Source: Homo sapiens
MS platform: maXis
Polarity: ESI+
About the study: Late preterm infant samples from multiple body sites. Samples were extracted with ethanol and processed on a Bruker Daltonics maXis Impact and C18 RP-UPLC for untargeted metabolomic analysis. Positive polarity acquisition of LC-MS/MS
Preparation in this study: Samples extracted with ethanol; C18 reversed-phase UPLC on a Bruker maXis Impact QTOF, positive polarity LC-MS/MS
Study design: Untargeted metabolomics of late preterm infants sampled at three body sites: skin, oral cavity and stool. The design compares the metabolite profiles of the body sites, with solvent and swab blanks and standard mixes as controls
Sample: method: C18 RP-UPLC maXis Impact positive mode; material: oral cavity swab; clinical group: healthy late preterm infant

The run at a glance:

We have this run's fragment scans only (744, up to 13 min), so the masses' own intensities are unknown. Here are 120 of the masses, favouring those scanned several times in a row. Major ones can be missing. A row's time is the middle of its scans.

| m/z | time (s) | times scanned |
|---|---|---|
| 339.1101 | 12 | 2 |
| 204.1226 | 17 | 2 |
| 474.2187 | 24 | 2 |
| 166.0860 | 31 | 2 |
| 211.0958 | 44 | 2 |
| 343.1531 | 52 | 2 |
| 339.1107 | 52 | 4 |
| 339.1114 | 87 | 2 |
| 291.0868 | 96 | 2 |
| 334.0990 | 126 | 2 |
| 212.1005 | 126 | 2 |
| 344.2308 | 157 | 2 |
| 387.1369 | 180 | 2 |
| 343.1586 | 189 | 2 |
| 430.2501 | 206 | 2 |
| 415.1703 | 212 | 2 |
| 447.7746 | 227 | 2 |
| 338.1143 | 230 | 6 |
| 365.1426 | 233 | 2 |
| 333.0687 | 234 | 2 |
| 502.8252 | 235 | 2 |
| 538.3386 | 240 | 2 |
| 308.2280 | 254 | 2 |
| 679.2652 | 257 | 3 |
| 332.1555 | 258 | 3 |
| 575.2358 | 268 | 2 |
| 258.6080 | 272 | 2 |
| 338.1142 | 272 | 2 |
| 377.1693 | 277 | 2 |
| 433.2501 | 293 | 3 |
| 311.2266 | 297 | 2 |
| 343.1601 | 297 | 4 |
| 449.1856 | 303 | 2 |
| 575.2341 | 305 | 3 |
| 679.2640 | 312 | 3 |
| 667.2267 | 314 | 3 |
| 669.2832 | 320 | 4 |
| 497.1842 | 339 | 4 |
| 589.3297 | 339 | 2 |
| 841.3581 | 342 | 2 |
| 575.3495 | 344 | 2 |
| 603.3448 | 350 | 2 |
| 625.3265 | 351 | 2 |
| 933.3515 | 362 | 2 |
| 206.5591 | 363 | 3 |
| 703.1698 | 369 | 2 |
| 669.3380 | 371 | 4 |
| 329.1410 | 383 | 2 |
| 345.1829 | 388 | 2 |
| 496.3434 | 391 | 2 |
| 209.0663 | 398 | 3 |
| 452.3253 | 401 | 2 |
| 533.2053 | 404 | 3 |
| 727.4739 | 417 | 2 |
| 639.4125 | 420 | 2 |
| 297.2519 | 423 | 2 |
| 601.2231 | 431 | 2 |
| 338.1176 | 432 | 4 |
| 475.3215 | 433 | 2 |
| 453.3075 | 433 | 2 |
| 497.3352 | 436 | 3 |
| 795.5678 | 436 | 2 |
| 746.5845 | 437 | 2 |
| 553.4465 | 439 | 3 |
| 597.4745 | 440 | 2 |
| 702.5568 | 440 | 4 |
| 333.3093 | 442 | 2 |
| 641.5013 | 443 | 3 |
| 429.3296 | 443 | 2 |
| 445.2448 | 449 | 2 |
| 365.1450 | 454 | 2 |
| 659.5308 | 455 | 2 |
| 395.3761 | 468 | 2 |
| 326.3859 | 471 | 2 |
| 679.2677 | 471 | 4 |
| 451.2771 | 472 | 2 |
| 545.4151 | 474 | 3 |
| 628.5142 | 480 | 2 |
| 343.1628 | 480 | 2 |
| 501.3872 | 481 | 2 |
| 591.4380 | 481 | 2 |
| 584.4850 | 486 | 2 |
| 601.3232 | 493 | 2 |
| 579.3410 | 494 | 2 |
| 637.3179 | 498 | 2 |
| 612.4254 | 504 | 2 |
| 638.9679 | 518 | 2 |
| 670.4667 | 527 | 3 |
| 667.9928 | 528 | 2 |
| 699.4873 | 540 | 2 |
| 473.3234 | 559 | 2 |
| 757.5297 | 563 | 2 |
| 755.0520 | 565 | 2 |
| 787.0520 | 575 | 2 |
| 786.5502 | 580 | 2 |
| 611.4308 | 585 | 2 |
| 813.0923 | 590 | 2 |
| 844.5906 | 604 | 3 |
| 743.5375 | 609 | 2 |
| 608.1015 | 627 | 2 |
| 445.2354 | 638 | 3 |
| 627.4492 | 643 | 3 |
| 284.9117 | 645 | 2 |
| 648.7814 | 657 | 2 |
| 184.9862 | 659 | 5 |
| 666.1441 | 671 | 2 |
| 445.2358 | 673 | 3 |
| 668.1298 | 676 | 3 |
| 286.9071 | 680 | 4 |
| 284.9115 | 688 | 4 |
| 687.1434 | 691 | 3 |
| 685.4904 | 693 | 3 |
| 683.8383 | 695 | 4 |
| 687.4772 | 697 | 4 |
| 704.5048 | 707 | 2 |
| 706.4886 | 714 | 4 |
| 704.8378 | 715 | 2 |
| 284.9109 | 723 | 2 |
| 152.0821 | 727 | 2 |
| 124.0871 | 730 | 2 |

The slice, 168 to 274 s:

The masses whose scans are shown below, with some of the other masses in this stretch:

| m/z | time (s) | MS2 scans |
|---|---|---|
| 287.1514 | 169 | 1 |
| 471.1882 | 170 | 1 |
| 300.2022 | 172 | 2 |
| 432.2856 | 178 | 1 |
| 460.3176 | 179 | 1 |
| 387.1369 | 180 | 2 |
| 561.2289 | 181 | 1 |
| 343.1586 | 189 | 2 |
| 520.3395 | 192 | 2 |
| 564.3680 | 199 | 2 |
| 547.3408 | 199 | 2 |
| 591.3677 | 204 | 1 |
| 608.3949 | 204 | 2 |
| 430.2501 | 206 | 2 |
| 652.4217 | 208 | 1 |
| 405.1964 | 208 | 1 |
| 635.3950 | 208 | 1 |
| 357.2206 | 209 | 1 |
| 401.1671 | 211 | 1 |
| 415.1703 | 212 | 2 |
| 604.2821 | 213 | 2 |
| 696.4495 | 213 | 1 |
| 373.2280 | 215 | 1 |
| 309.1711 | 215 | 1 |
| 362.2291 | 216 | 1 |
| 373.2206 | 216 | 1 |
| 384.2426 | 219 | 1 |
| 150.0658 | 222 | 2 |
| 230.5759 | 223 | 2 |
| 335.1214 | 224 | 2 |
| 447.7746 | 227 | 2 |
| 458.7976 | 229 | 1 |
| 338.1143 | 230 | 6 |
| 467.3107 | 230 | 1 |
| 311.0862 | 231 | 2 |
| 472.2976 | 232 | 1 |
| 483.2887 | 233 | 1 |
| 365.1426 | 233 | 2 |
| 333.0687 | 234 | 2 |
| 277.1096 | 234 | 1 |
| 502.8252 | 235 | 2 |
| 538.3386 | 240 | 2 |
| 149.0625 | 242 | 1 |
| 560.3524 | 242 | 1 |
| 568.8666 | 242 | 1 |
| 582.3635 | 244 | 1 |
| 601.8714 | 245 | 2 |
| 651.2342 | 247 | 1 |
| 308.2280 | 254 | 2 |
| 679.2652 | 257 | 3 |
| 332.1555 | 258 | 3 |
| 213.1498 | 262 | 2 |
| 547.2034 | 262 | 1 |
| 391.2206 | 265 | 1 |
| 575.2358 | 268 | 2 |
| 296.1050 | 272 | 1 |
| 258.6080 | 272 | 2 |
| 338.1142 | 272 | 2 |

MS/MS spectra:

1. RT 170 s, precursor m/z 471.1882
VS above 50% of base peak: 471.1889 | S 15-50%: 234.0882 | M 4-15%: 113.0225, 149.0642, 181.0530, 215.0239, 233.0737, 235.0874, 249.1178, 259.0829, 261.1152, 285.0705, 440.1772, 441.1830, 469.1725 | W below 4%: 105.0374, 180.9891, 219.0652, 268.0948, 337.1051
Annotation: The ion is C20H32NaO11+. A better scan would help confirm this.

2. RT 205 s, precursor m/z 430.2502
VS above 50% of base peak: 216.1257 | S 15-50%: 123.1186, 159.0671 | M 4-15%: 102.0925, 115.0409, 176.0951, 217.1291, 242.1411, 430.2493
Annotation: Likely COC(=O)CCC(=O)OCCN1C(C)(C)CC(OC(=O)CCC(=O)OC)CC1(C)C (C21H35NO8, [M+H]+).
Structure candidates for C21H35NO8 [M+H]+, most likely first: COC(=O)CCC(=O)OCCN1C(C)(C)CC(OC(=O)CCC(=O)OC)CC1(C)C, p=78% | none of these, p=22%
Peak formulas, by exact mass: m/z 430.2493 C21H36NO8+ precursor | m/z 242.1411 C12H20NO4+ | m/z 216.1257 C10H18NO4+ | m/z 159.0671 C7H11O4+ | m/z 123.1186 C9H15+ | m/z 115.0409 C5H7O3+ | m/z 102.0925 C5H12NO+

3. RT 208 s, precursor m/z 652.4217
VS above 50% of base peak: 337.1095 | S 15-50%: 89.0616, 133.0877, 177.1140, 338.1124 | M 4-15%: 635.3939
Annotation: Tentative composition C32H62NO12+. The call may need more than this one scan.

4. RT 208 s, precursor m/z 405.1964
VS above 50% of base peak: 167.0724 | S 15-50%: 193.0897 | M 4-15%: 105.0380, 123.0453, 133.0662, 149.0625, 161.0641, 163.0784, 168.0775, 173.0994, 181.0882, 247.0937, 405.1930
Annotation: Ion C22H29O7+, likely [M+H]+ of C22H28O7; structure open. A better scan would help confirm this.
Peak formulas, by exact mass: m/z 405.1930 C22H29O7+ precursor | m/z 181.0882 C10H13O3+ | m/z 167.0724 C9H11O3+ | m/z 133.0662 C9H9O+ | m/z 123.0453 C7H7O2+

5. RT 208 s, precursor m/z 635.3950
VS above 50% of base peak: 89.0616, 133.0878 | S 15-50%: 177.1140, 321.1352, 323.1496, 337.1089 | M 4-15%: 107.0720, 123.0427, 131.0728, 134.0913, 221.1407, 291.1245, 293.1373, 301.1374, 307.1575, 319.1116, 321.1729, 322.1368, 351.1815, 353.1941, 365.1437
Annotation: Likely HO-PEG14-OH, OCCOCCOCCOCCOCCOCCOCCOCCOCCOCCOCCOCCOCCOCCO (C28H58O15, [M+H]+).
Structure candidates for C28H58O15 [M+H]+, most likely first: HO-PEG14-OH, OCCOCCOCCOCCOCCOCCOCCOCCOCCOCCOCCOCCOCCOCCO, p=79% | none of these, p=21%
Peak formulas, by exact mass: m/z 323.1496 C17H23O6+ | m/z 321.1729 C18H25O5+ | m/z 321.1352 C17H21O6+ | m/z 307.1575 C17H23O5+ | m/z 293.1373 C16H21O5+ | m/z 291.1245 C16H19O5+ | m/z 221.1407 C10H21O5+ | m/z 177.1140 C8H17O4+ | m/z 133.0878 C6H13O3+ | m/z 123.0427 C7H7O2+ | m/z 107.0720 C4H11O3+ | m/z 89.0616 C4H9O2+

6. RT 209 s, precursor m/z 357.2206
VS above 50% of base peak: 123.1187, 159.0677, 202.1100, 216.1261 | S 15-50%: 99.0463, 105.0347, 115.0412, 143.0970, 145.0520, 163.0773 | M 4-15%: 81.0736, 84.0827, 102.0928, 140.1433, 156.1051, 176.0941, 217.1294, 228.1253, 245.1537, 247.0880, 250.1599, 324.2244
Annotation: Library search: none. No confident formula. Fragments with one fitting formula: 140.1433 C9H18N+, 123.1187 C9H15+, 84.0827 C5H10N+.

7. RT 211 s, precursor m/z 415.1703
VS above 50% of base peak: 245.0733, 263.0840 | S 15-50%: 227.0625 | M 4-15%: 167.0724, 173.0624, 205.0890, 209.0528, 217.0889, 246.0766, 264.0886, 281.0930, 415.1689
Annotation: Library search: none. Ranked ion formulas (unconfirmed): C22H27N2O4S+ 0.40.

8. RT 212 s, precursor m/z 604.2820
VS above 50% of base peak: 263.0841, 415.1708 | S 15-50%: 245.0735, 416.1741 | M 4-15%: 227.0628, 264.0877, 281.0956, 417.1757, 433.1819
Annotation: Ion C30H39N5NaO7+, likely [M+Na]+ of C30H39N5O7; structure open. This ion alone may not settle the call.

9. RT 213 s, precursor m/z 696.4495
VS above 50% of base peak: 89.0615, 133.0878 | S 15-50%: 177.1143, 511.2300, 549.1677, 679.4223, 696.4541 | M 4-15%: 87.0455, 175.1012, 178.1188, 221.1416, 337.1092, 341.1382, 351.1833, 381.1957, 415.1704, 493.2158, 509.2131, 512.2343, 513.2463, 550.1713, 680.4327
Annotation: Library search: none. Ranked ion formulas (unconfirmed): C34H66NO13+ 0.09. Mass differences fit NH3 to 679.4223. Fragments with one fitting formula: 89.0615 C4H9O2+, 87.0455 C4H7O2+.

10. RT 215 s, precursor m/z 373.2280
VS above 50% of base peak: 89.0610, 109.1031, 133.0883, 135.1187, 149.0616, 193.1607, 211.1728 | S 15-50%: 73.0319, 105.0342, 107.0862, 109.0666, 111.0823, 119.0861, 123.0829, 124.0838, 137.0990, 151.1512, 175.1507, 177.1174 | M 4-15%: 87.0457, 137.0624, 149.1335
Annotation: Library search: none. No confident formula. Mass differences fit C6H10O5 to 211.1728. Fragments with one fitting formula: 149.1335 C11H17+, 135.1187 C10H15+, 111.0823 C7H11O+, 109.1031 C8H13+, 109.0666 C7H9O+, 107.0862 C8H11+, 89.0610 C4H9O2+, 87.0457 C4H7O2+.

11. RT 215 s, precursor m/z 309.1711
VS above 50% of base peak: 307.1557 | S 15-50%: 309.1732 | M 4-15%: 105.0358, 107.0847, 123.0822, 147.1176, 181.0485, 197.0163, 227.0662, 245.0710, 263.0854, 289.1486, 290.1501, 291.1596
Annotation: Tentative composition C15H26NaO5+. A better scan would help confirm this. Some main peaks are unassigned, so the spectrum may be mixed.

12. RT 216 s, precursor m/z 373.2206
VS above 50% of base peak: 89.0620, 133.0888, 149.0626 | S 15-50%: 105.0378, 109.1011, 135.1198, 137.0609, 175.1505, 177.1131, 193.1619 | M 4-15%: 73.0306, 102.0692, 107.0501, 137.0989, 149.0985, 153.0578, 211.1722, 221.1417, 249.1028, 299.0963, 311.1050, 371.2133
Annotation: The ion is C19H33O7+. A better scan would help confirm this. Some main peaks are unassigned, so the spectrum may be mixed.

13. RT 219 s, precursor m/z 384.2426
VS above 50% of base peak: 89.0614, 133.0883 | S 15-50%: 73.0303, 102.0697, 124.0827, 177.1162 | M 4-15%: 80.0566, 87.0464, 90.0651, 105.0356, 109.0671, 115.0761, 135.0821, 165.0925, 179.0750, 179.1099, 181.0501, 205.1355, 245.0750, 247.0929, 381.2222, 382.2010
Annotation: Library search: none. No confident formula. Fragments with one fitting formula: 89.0614 C4H9O2+, 73.0303 C3H5O2+.

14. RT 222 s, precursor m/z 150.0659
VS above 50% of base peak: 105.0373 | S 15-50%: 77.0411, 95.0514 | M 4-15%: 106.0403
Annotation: Ion C7H8N3O+, likely [M+H]+ of C7H7N3O; structure open. Some main peaks are unassigned, so the spectrum may be mixed.

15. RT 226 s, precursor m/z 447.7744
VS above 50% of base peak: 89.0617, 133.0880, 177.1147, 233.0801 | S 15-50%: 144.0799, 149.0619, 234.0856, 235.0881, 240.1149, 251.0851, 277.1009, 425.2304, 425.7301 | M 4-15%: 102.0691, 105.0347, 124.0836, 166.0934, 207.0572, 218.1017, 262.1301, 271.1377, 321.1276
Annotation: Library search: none. No confident formula. Fragments with one fitting formula: 89.0617 C4H9O2+.

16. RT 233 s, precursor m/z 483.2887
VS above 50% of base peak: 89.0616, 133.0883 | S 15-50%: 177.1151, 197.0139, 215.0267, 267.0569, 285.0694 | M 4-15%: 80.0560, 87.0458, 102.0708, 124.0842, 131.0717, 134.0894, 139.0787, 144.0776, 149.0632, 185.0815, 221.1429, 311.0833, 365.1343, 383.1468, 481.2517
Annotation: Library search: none. No confident formula. Fragments with one fitting formula: 89.0616 C4H9O2+, 87.0458 C4H7O2+.

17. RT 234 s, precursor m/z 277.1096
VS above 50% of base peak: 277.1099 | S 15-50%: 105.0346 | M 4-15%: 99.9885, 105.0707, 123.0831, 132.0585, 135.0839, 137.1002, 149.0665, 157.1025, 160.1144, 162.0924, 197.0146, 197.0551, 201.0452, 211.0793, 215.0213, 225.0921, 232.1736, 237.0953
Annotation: Tentative composition C15H17O5+. A better scan would help confirm this.

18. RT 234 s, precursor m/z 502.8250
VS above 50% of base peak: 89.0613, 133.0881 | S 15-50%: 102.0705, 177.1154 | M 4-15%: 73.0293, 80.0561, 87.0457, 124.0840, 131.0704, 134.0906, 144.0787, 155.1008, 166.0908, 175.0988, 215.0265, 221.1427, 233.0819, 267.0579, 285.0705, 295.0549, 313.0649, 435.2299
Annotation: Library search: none. No confident formula. Fragments with one fitting formula: 89.0613 C4H9O2+, 87.0457 C4H7O2+.

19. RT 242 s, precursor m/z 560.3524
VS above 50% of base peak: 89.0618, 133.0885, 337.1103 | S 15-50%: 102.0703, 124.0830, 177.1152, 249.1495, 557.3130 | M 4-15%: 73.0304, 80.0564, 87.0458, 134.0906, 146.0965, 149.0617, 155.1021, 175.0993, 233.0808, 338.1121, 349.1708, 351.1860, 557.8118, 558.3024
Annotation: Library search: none. No confident formula. Fragments with one fitting formula: 87.0458 C4H7O2+, 73.0304 C3H5O2+.

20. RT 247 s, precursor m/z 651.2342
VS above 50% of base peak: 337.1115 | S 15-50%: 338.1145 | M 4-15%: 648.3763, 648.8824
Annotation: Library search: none. Ranked ion formulas (unconfirmed): C31H39O15+ 0.10.

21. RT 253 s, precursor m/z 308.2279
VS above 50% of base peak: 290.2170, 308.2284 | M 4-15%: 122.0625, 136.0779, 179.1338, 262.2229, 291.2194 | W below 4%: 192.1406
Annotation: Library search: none. No confident formula. Mass differences fit H2O to 290.2170, CH2O2 to 262.2229.

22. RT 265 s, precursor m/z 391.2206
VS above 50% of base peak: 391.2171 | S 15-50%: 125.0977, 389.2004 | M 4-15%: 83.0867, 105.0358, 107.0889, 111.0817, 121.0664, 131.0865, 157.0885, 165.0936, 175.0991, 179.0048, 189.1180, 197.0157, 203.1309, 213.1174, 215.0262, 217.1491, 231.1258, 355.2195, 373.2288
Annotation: Tentative composition C19H32N2NaO5+. This ion alone may not settle the call.
Peak formulas, by exact mass: m/z 391.2171 C19H32N2NaO5+ precursor | m/z 231.1258 C11H19O5+ | m/z 197.0157 C5H6N2NaO5+ | m/z 179.0048 C5H4N2NaO4+ | m/z 131.0865 C10H11+ | m/z 125.0977 C8H13O+ | m/z 121.0664 C8H9O+ | m/z 111.0817 C7H11O+ | m/z 83.0867 C6H11+

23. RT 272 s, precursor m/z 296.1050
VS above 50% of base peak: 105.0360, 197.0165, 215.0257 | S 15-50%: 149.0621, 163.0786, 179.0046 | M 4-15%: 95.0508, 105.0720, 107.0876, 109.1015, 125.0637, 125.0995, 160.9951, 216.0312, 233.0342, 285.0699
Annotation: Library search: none. Ranked ion formulas (unconfirmed): C13H18N3O3S+ 0.09. Fragments with one fitting formula: 107.0876 C8H11+.

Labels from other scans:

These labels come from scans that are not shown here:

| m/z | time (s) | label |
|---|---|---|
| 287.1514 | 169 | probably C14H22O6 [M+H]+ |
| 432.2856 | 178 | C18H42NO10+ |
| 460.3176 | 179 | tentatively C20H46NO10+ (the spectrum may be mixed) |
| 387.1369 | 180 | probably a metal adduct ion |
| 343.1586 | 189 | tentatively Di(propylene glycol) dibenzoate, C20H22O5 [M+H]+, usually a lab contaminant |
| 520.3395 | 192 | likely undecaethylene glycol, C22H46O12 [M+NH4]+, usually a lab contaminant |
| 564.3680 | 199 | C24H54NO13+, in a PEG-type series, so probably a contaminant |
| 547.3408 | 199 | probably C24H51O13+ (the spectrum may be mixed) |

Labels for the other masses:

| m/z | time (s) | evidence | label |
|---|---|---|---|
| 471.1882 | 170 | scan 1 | probably C20H32NaO11+ |
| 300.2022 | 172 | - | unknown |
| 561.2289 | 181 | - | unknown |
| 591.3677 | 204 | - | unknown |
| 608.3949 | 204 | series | probably an ethoxylated polymer, one of a series with steps of C2H4O |
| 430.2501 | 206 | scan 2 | likely COC(=O)CCC(=O)OCCN1C(C)(C)CC(OC(=O)CCC(=O)OC)CC1(C)C, C21H35NO8 [M+H]+, usually a lab contaminant |
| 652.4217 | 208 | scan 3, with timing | tentatively C32H62NO12+, though it may just be [M+NH4]+ of the molecule that gives 635.3950 (likely HO-PEG14-OH), usually a lab contaminant |
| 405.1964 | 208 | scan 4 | probably C22H28O7 [M+H]+ |
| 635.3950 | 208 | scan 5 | likely HO-PEG14-OH, C28H58O15 [M+H]+, usually a lab contaminant |
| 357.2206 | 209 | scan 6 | unknown |
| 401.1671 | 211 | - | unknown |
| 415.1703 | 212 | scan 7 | unknown |
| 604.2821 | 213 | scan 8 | probably C30H39N5O7 [M+Na]+ |
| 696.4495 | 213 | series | probably an ethoxylated polymer, one of a series with steps of C2H4O |
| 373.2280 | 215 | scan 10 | unknown |
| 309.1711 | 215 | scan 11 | tentatively C15H26NaO5+ (the spectrum may be mixed) |
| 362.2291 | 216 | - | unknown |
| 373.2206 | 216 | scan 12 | probably C19H33O7+ (the spectrum may be mixed) |
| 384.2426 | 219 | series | probably an ethoxylated polymer, one of a series with steps of C2H4O |
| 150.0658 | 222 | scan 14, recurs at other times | probably C7H7N3O [M+H]+ (the spectrum may be mixed) (perhaps background, or a peak's tail) |
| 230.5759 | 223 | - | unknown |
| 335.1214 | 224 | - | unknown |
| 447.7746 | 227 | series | probably an ethoxylated polymer, one of a series with steps of C2H4O |
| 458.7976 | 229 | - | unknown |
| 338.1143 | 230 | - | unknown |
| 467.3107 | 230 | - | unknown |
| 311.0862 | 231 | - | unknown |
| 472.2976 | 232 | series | probably an ethoxylated polymer, one of a series with steps of C2H4O |
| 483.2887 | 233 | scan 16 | unknown |
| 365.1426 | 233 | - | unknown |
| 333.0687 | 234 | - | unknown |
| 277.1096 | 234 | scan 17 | tentatively C15H17O5+ |
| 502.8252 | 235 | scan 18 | unknown |
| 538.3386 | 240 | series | probably an ethoxylated polymer, one of a series with steps of C2H4O |
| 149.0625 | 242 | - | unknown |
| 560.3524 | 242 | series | probably an ethoxylated polymer, one of a series with steps of C2H4O |
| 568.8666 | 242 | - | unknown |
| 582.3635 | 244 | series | probably an ethoxylated polymer, one of a series with steps of C2H4O |
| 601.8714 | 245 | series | probably an ethoxylated polymer, one of a series with steps of C2H4O |
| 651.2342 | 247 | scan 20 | unknown |
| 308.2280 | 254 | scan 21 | unknown |
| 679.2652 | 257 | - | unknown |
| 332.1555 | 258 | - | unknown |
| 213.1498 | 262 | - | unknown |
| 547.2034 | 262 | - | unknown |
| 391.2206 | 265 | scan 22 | tentatively C19H32N2NaO5+ |
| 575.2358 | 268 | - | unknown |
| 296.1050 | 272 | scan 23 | unknown |
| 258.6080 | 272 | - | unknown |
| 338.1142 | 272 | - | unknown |